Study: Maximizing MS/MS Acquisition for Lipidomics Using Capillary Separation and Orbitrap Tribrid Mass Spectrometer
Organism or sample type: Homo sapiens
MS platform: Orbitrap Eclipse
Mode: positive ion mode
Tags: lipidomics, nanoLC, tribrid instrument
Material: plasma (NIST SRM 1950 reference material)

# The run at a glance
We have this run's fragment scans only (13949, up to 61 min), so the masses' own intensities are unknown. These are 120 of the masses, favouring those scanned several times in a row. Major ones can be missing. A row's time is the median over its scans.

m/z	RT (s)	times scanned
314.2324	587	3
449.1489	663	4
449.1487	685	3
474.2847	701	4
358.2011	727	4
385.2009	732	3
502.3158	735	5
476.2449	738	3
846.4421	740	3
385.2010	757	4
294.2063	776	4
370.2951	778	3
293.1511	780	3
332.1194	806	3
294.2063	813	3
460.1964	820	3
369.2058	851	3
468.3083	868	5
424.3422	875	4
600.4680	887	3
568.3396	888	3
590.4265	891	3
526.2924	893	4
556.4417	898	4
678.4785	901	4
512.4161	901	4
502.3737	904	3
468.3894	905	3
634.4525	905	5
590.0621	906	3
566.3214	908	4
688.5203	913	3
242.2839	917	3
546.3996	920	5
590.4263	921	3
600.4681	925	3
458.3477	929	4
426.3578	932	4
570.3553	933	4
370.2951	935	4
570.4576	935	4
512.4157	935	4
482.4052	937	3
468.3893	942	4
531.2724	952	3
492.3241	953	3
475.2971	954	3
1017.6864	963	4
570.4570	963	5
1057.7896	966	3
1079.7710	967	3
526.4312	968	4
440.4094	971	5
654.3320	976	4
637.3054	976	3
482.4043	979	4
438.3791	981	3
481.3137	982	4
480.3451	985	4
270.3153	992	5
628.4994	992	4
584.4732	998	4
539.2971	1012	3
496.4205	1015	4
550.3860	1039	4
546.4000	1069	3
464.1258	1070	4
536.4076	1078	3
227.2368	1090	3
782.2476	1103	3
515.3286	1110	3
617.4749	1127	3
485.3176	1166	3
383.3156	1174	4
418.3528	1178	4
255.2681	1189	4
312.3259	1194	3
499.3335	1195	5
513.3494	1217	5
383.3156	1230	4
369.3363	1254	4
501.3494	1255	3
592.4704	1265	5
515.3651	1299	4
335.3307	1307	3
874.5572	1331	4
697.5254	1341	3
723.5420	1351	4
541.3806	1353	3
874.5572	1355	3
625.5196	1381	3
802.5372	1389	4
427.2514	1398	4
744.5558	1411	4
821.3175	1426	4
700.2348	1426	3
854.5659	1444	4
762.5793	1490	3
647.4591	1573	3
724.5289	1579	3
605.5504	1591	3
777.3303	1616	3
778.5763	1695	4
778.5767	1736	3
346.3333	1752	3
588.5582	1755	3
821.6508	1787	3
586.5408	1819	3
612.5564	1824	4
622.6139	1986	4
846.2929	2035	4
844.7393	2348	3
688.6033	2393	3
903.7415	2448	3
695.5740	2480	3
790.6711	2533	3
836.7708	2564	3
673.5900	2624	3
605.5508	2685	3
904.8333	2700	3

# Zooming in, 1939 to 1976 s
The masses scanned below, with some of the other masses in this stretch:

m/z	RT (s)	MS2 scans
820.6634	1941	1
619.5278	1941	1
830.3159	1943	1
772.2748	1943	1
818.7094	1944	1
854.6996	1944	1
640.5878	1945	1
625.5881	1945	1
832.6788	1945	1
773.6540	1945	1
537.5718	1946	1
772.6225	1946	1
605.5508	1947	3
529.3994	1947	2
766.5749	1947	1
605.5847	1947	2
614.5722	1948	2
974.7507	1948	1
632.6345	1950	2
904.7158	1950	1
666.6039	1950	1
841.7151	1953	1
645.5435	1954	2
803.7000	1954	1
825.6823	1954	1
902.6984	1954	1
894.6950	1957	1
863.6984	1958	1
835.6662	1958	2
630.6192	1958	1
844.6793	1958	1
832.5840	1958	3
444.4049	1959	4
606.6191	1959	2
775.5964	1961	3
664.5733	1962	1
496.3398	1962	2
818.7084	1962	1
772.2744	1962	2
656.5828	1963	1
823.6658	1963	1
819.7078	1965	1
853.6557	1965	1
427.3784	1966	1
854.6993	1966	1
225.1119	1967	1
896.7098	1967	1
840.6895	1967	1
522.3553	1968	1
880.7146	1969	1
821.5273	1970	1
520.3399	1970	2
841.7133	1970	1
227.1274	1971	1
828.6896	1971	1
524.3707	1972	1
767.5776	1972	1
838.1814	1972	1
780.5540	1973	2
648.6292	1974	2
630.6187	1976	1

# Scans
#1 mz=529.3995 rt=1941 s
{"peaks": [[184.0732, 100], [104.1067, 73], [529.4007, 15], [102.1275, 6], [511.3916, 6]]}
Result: Formula only (level 4): ion C32H53N2O4+; adduct uncertain.
Peak formulas, by exact mass: 102.1275 C6H16N+; 104.1067 C5H14NO+; 529.4007 precursor

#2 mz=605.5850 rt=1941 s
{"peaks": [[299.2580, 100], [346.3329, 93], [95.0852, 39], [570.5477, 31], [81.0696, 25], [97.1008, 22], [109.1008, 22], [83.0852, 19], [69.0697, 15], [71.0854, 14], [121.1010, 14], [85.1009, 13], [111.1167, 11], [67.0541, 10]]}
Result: Mass differences fit H2O + NH3 to 570.5477. By mass alone: 121.1010 C9H13+, 111.1167 C8H15+, 109.1008 C8H13+, 97.1008 C7H13+, 95.0852 C7H11+, 85.1009 C6H13+, 83.0852 C6H11+, 81.0696 C6H9+, 71.0854 C5H11+, 69.0697 C5H9+, 67.0541 C5H7+.

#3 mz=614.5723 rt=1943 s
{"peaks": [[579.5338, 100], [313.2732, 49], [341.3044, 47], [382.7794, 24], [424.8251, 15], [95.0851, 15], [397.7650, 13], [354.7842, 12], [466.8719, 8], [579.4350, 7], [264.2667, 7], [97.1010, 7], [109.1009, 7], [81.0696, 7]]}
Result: The fragments point to diacylglycerol: DG 16:0_18:0, C37H72O5, [M+NH4]+.
Peak formulas, by exact mass: 81.0696 C6H9+; 95.0851 C7H11+; 97.1010 C7H13+; 109.1009 C8H13+; 313.2732 C19H37O3+; 341.3044 C21H41O3+; 579.5338 C37H71O4+ (loss of H2O + NH3)

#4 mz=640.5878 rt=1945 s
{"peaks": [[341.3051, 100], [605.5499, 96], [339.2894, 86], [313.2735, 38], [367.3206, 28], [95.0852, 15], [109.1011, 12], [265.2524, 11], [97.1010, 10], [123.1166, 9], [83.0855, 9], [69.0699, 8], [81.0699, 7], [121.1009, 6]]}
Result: Level 3: DG 36:1 | C39H74O5 | [M+NH4]+. Sum composition; the individual chains are not resolved.
Peak formulas, by exact mass: 69.0699 C5H9+; 81.0699 C6H9+; 83.0855 C6H11+; 95.0852 C7H11+; 97.1010 C7H13+; 109.1011 C8H13+; 121.1009 C9H13+; 123.1166 C9H15+; 265.2524 C18H33O+; 313.2735 C19H37O3+; 339.2894 C21H39O3+; 341.3051 C21H41O3+; 367.3206 C23H43O3+; 605.5499 C39H73O4+ (loss of H2O + NH3)

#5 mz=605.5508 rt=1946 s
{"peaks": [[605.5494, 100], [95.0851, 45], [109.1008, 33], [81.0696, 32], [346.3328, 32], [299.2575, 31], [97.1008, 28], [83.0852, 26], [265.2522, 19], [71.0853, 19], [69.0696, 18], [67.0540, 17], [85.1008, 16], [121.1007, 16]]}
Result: Elutes with scan 4, and the two masses fit one molecule, C39H74O5, as [M+NH4]+ there and [M+H-H2O]+ here. So this ion is probably C39H73O4+.
Peak formulas, by exact mass: 67.0540 C5H7+; 69.0696 C5H9+; 71.0853 C5H11+; 81.0696 C6H9+; 83.0852 C6H11+; 85.1008 C6H13+; 95.0851 C7H11+; 97.1008 C7H13+; 109.1008 C8H13+; 121.1007 C9H13+; 265.2522 C18H33O+; 299.2575 C18H35O3+; 605.5494 precursor

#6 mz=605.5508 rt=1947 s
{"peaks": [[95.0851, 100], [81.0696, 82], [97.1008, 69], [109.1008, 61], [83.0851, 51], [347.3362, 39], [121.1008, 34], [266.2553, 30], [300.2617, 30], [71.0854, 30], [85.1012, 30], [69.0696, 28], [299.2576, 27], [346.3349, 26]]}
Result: Appears at about the same time as scan 4, and the two masses fit one molecule, C39H74O5, as [M+NH4]+ there and [M+H-H2O]+ here. The ion is then C39H73O4+.
Peak formulas, by exact mass: 69.0696 C5H9+; 71.0854 C5H11+; 81.0696 C6H9+; 83.0851 C6H11+; 85.1012 C6H13+; 95.0851 C7H11+; 97.1008 C7H13+; 109.1008 C8H13+; 121.1008 C9H13+; 299.2576 C18H35O3+

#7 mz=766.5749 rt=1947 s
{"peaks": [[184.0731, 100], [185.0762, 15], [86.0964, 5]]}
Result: Level 3: PC O-36:5 | C44H80NO7P | [M+H]+.
Peak formulas, by exact mass: 86.0964 C5H12N+; 184.0731 C5H15NO4P+

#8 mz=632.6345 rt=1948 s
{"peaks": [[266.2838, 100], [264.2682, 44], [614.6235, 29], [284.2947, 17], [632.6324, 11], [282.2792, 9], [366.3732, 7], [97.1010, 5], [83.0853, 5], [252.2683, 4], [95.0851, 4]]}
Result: Ion formula C42H82NO2+; adduct and structure open. (p = 1.00).
Peak formulas, by exact mass: 83.0853 C6H11+; 95.0851 C7H11+; 97.1010 C7H13+; 252.2683 C17H34N+; 264.2682 C18H34N+; 266.2838 C18H36N+; 282.2792 C18H36NO+; 284.2947 C18H38NO+; 366.3732 C24H48NO+; 614.6235 C42H80NO+ (loss of H2O); 632.6324 precursor

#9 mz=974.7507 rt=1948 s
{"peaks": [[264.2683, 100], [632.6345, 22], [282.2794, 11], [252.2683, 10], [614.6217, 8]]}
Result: Likely formula C54H103NO13 ([M+H]+, ion C54H104NO13+). (p = 0.99). Likely class: Sphingolipids.
Peak formulas, by exact mass: 252.2683 C17H34N+; 264.2683 C18H34N+; 282.2794 C18H36NO+; 614.6217 C42H80NO+; 632.6345 C42H82NO2+

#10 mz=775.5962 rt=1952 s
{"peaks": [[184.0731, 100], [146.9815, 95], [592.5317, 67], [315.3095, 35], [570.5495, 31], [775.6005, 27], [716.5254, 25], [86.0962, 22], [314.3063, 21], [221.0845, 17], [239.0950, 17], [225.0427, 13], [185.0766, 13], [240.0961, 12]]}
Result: A weak lead: PC 34:2, C42H80NO8P, [M+NH4]+.

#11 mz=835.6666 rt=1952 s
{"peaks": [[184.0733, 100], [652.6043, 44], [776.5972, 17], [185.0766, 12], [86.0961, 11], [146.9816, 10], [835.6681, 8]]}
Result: Best ion formula, uncertain: C47H93N2NaO6P+. (p = 0.60).
Peak formulas, by exact mass: 86.0961 C5H12N+; 146.9816 C2H5NaO4P+; 835.6681 precursor

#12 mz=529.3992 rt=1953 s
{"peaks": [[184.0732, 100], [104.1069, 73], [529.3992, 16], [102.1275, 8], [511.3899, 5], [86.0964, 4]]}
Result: By mass alone: 104.1069 C5H14NO+, 102.1275 C6H16N+. Often a marker: 104.1069 (choline); isomers are possible.

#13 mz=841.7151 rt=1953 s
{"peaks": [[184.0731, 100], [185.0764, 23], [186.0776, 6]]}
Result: [M+H]+ of SM 44:2;O2, C49H97N2O6P. (p = 0.94).
Peak formulas, by exact mass: 184.0731 C5H15NO4P+

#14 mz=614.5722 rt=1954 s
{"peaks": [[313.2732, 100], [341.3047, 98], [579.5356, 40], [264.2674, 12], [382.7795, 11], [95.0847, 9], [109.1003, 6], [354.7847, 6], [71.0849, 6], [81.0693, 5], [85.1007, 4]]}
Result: DG 16:0_18:0, C37H72O5, [M+NH4]+; diacylglycerol by its class-specific fragments.
Peak formulas, by exact mass: 71.0849 C5H11+; 81.0693 C6H9+; 85.1007 C6H13+; 95.0847 C7H11+; 109.1003 C8H13+; 264.2674 C18H34N+; 313.2732 C19H37O3+; 341.3047 C21H41O3+

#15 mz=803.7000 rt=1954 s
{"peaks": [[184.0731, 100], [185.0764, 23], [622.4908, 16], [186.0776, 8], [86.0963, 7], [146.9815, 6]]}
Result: Likely formula C46H95N2O6P ([M+H]+, ion C46H96N2O6P+). (p = 0.95). Likely class: Sphingolipids.
Peak formulas, by exact mass: 86.0963 C5H12N+; 184.0731 C5H15NO4P+

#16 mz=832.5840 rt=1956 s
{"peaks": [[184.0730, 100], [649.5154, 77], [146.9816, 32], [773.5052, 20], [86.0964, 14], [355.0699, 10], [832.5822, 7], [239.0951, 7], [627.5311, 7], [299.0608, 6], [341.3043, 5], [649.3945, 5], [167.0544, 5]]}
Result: Ion formula C46H84NNaO8P+; adduct and structure open. (p = 0.97). Likely class: Glycerophospholipids.
Peak formulas, by exact mass: 86.0964 C5H12N+; 146.9816 C2H5NaO4P+; 341.3043 C21H41O3+; 773.5052 C43H75NaO8P+ (loss of C3H9N); 832.5822 precursor

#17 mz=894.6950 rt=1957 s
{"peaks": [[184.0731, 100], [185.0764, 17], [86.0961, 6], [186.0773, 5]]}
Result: [M+H]+ of PC 44:4, C52H96NO8P (rule-based lipid annotation).
Peak formulas, by exact mass: 86.0961 C5H12N+; 184.0731 C5H15NO4P+

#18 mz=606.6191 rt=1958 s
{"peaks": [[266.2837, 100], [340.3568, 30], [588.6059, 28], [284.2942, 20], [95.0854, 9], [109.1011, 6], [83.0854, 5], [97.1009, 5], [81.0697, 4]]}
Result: Ion formula C40H80NO2+; adduct and structure open. (p = 1.00). Likely class: Sphingolipids.
Peak formulas, by exact mass: 81.0697 C6H9+; 83.0854 C6H11+; 95.0854 C7H11+; 97.1009 C7H13+; 109.1011 C8H13+; 266.2837 C18H36N+; 284.2942 C18H38NO+; 340.3568 C22H46NO+; 588.6059 C40H78NO+ (loss of H2O)

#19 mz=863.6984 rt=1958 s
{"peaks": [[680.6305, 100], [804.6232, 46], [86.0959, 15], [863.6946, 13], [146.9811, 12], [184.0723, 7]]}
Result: Appears at about the same time as scan 13, and together they fit one molecule, C49H97N2O6P, as [M+H]+ there and [M+Na]+ here. So this ion is probably C49H97N2NaO6P+.
Peak formulas, by exact mass: 86.0959 C5H12N+; 146.9811 C2H5NaO4P+; 804.6232 C46H88NNaO6P+ (loss of C3H9N); 863.6946 precursor

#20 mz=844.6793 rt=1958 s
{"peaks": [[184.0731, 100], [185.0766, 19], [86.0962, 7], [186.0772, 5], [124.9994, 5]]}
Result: Level 3: PC 40:1 | C48H94NO8P | [M+H]+.
Peak formulas, by exact mass: 86.0962 C5H12N+; 124.9994 C2H6O4P+; 184.0731 C5H15NO4P+

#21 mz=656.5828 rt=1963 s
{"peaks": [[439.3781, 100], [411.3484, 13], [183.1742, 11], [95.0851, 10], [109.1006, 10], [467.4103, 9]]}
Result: Level 3: TG 36:0 | C39H74O6 | [M+NH4]+.
Peak formulas, by exact mass: 95.0851 C7H11+; 109.1006 C8H13+; 183.1742 C12H23O+; 439.3781 C27H51O4+

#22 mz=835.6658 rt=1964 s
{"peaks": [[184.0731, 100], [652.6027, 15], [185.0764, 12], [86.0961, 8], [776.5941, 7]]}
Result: Ion formula C47H93N2NaO6P+; adduct and structure open. (p = 0.95). Likely class: Sphingolipids.
Peak formulas, by exact mass: 86.0961 C5H12N+

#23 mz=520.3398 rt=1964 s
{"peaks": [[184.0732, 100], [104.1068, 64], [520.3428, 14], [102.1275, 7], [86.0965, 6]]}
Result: lysophosphatidylcholine; LPC 18:2; C26H50NO7P; [M+H]+.
Peak formulas, by exact mass: 86.0965 C5H12N+; 102.1275 C6H16N+; 104.1068 C5H14NO+; 184.0732 C5H15NO4P+; 520.3428 precursor

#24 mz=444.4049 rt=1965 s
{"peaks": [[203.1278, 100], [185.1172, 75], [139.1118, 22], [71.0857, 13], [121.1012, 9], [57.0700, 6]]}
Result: Ion formula C26H54NO4+; adduct and structure open. (p = 1.00). Likely class: Fatty Acyls.
Peak formulas, by exact mass: 57.0700 C4H9+; 71.0857 C5H11+; 121.1012 C9H13+; 139.1118 C9H15O+; 185.1172 C10H17O3+; 203.1278 C10H19O4+

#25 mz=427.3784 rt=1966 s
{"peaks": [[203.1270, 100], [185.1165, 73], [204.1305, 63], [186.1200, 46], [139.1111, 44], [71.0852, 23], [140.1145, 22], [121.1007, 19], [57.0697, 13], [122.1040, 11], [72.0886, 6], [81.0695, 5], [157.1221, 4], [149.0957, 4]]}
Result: Likely formula C26H50O4 ([M+H]+, ion C26H51O4+). (p = 0.99). Likely class: Fatty Acyls.
Chance of each structure for C26H50O4 [M+H]+: bis (2ethylhexyl) sebacate, CCCCC(CC)COC(=O)CCCCCCCCC(=O)OCC(CC)CCCC: 0.10; Dioctyl sebacate, CCCCCCCCOC(=O)CCCCCCCCC(=O)OCCCCCCCC: 0.10; bis(6-methylheptyl) decanedioate, CC(C)CCCCCOC(=O)CCCCCCCCC(=O)OCCCCCC(C)C: 0.03; something else: 0.77
Peak formulas, by exact mass: 57.0697 C4H9+; 71.0852 C5H11+; 81.0695 C6H9+; 121.1007 C9H13+; 139.1111 C9H15O+; 149.0957 C10H13O+; 157.1221 C9H17O2+; 185.1165 C10H17O3+; 203.1270 C10H19O4+

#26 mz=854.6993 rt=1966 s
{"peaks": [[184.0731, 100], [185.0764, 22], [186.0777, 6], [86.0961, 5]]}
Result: [M+H]+ of PC O-42:3, C50H96NO7P (rule-based lipid annotation).
Peak formulas, by exact mass: 86.0961 C5H12N+; 184.0731 C5H15NO4P+

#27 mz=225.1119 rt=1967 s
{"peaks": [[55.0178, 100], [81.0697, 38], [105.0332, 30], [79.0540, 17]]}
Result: Likely formula C12H16O4 ([M+H]+, ion C12H17O4+). (p = 0.93).
Chance of each structure for C12H16O4 [M+H]+: (2-prop-2-enoyloxycyclohexyl) prop-2-enoate, C=CC(=O)OC1CCCCC1OC(=O)C=C: 0.10; (4-prop-2-enoyloxycyclohexyl) prop-2-enoate, C=CC(=O)OC1CCC(OC(=O)C=C)CC1: 0.08; (3-prop-2-enoyloxycyclohexyl) prop-2-enoate, C=CC(=O)OC1CCCC(OC(=O)C=C)C1: 0.03; something else: 0.79
Peak formulas, by exact mass: 55.0178 C3H3O+; 79.0540 C6H7+; 81.0697 C6H9+; 105.0332 C7H5O+

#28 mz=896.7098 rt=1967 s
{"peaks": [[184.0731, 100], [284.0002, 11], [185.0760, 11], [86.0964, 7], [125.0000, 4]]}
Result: Lipid: PC 44:3 (C52H98NO8P, [M+H]+).
Peak formulas, by exact mass: 86.0964 C5H12N+; 125.0000 C2H6O4P+; 184.0731 C5H15NO4P+

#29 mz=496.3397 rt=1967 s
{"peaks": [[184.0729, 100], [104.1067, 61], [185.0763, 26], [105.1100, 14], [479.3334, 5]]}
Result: LPC 16:0, C24H50NO7P, [M+H]+; lysophosphatidylcholine by its class-specific fragments. Branching and the place of the chain on the backbone are not determined.
Peak formulas, by exact mass: 104.1067 C5H14NO+; 184.0729 C5H15NO4P+

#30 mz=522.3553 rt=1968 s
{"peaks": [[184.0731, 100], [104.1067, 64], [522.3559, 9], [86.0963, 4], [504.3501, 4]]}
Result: LPC 18:1, C26H52NO7P, [M+H]+; lysophosphatidylcholine by its class-specific fragments.
Peak formulas, by exact mass: 86.0963 C5H12N+; 104.1067 C5H14NO+; 184.0731 C5H15NO4P+; 522.3559 precursor

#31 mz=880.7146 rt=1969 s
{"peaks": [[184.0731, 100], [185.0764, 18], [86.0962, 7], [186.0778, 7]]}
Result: ether phosphatidylcholine; PC O-44:4; C52H98NO7P; [M+H]+.
Peak formulas, by exact mass: 86.0962 C5H12N+; 184.0731 C5H15NO4P+

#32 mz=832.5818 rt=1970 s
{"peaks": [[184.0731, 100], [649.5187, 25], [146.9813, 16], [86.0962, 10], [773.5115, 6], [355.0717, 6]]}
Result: Likely formula C48H82NO8P ([M+H]+, ion C48H83NO8P+). (p = 0.95). Likely class: Glycerophospholipids.
Peak formulas, by exact mass: 86.0962 C5H12N+; 184.0731 C5H15NO4P+; 355.0717 C19H16O5P+; 649.5187 C43H69O4+; 773.5115 C45H74O8P+ (loss of C3H9N)

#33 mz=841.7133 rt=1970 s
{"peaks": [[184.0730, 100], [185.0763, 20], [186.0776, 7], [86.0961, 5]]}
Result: Level 3: SM 44:2;O2 | C49H97N2O6P | [M+H]+.
Peak formulas, by exact mass: 86.0961 C5H12N+; 184.0730 C5H15NO4P+

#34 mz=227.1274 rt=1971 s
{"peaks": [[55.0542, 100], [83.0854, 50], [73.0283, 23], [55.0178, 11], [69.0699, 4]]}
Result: Likely formula C12H18O4 ([M+H]+, ion C12H19O4+). (p = 0.99).
Chance of each structure for C12H18O4 [M+H]+: 1,6-Bis(acryloyloxy)hexane, C=CC(=O)OCCCCCCOC(=O)C=C: 0.49; (3-methyl-5-prop-2-enoyloxypentyl) prop-2-enoate, C=CC(=O)OCCC(C)CCOC(=O)C=C: 0.07; 2-prop-2-enoyloxyhexyl prop-2-enoate, C=CC(=O)OCC(CCCC)OC(=O)C=C: 0.04; 5-prop-2-enoyloxyhexyl prop-2-enoate, C=CC(=O)OCCCCC(C)OC(=O)C=C: 0.04; something else: 0.36
Peak formulas, by exact mass: 55.0178 C3H3O+; 55.0542 C4H7+; 69.0699 C5H9+; 73.0283 C3H5O2+; 83.0854 C6H11+

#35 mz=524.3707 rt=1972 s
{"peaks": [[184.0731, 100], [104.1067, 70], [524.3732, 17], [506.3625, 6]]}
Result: [M+H]+ of LPC 18:0, C26H54NO7P (rule-based lipid annotation).
Peak formulas, by exact mass: 104.1067 C5H14NO+; 184.0731 C5H15NO4P+; 524.3732 precursor

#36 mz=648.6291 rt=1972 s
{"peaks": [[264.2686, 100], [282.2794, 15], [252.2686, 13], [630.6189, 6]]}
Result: Lipid: Cer 18:1;O2/24:1 (C42H81NO3, [M+H]+). Double-bond positions are not determined.
Peak formulas, by exact mass: 252.2686 C17H34N+; 264.2686 C18H34N+; 282.2794 C18H36NO+; 630.6189 C42H80NO2+ (loss of H2O)

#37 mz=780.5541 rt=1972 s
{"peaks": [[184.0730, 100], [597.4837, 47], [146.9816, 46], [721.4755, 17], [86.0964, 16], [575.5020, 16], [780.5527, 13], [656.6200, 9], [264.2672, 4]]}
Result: Ion formula C42H80NNaO8P+; adduct and structure open. (p = 0.99). Likely class: Glycerophospholipids.
Peak formulas, by exact mass: 86.0964 C5H12N+; 146.9816 C2H5NaO4P+; 264.2672 C18H34N+; 575.5020 C37H67O4+; 721.4755 C39H71NaO8P+ (loss of C3H9N); 780.5527 precursor

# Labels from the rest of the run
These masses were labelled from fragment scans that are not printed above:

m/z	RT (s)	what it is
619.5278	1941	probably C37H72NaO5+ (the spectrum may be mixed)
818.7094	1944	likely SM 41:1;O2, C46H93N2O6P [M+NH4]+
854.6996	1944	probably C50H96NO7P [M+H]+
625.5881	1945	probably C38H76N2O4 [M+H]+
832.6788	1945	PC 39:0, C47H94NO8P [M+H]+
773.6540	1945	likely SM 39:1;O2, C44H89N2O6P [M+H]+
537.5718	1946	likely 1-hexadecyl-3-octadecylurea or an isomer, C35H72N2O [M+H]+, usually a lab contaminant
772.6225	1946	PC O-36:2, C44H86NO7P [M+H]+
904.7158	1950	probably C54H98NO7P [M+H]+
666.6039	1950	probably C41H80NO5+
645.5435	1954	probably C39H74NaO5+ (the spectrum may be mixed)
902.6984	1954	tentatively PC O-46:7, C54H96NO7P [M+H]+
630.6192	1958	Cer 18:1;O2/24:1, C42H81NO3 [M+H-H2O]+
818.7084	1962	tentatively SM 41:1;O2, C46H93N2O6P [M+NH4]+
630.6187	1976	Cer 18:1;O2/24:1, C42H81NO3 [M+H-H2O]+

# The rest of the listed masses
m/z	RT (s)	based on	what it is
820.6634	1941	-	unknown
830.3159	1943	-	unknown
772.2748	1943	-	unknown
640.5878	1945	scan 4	DG 36:1, C39H74O5 [M+NH4]+
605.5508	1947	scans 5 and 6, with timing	probably [M+H-H2O]+ of the molecule that gives 640.5878 (DG 36:1)
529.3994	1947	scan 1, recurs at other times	C32H53N2O4+ (perhaps background, or a peak's tail)
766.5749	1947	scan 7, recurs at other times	PC O-36:5, C44H80NO7P [M+H]+ (perhaps background, or a peak's tail)
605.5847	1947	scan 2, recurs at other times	unknown (perhaps background, or a peak's tail)
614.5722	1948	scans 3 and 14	DG 16:0_18:0, C37H72O5 [M+NH4]+
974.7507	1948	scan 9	probably C54H103NO13 [M+H]+
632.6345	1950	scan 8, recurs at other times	C42H82NO2+ (perhaps background, or a peak's tail)
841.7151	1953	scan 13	SM 44:2;O2, C49H97N2O6P [M+H]+
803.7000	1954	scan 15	probably C46H95N2O6P [M+H]+
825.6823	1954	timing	probably [M+Na]+ of the molecule that gives 803.7000 (C46H95N2O6P)
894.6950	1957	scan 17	PC 44:4, C52H96NO8P [M+H]+
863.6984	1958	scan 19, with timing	probably [M+Na]+ of the molecule that gives 841.7151 (SM 44:2;O2)
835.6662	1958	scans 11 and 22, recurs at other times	tentatively C47H93N2NaO6P+ (perhaps background, or a peak's tail)
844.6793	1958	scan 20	PC 40:1, C48H94NO8P [M+H]+
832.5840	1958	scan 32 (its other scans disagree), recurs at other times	probably C48H82NO8P [M+H]+ (perhaps background, or a peak's tail)
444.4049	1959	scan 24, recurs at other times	C26H54NO4+ (perhaps background, or a peak's tail)
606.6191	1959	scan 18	C40H80NO2+
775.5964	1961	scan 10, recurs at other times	tentatively PC 34:2, C42H80NO8P [M+NH4]+ (perhaps background, or a peak's tail)
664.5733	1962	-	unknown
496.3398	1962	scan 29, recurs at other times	LPC 16:0, C24H50NO7P [M+H]+ (perhaps background, or a peak's tail)
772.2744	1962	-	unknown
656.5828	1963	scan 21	TG 36:0, C39H74O6 [M+NH4]+
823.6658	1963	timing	probably [M+Na]+ of the molecule that gives 818.7084 (tentatively SM 41:1;O2)
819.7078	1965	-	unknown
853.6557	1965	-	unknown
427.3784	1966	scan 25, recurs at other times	probably C26H50O4 [M+H]+ (perhaps background, or a peak's tail)
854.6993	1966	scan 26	PC O-42:3, C50H96NO7P [M+H]+
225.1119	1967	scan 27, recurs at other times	probably C12H16O4 [M+H]+ (perhaps background, or a peak's tail)
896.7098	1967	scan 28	PC 44:3, C52H98NO8P [M+H]+
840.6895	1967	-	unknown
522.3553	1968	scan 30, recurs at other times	LPC 18:1, C26H52NO7P [M+H]+ (perhaps background, or a peak's tail)
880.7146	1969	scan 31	PC O-44:4, C52H98NO7P [M+H]+
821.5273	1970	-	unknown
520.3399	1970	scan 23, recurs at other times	LPC 18:2, C26H50NO7P [M+H]+ (perhaps background, or a peak's tail)
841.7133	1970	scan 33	SM 44:2;O2, C49H97N2O6P [M+H]+
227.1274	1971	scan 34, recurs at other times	probably C12H18O4 [M+H]+ (perhaps background, or a peak's tail)
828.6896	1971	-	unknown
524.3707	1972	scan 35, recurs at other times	LPC 18:0, C26H54NO7P [M+H]+ (perhaps background, or a peak's tail)
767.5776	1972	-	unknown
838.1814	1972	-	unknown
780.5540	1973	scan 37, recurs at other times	C42H80NNaO8P+ (perhaps background, or a peak's tail)
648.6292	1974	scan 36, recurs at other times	Cer 18:1;O2/24:1, C42H81NO3 [M+H]+ (perhaps background, or a peak's tail)

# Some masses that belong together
- At 1945 s, 2 masses probably come from one molecule, DG 36:1 (C39H74O5): 640.5878 [M+NH4]+ and 605.5508 [M+H-H2O]+.
- At 1953 s, 2 masses probably come from one molecule, SM 44:2;O2 (C49H97N2O6P): 841.7151 [M+H]+ and 863.6984 [M+Na]+.
- At 1954 s, 2 masses probably come from one molecule, C46H95N2O6P: 803.7000 [M+H]+ and 825.6823 [M+Na]+.
- At 1962 s, 2 masses probably come from one molecule, tentatively SM 41:1;O2 (C46H93N2O6P): 818.7084 [M+NH4]+ and 823.6658 [M+Na]+.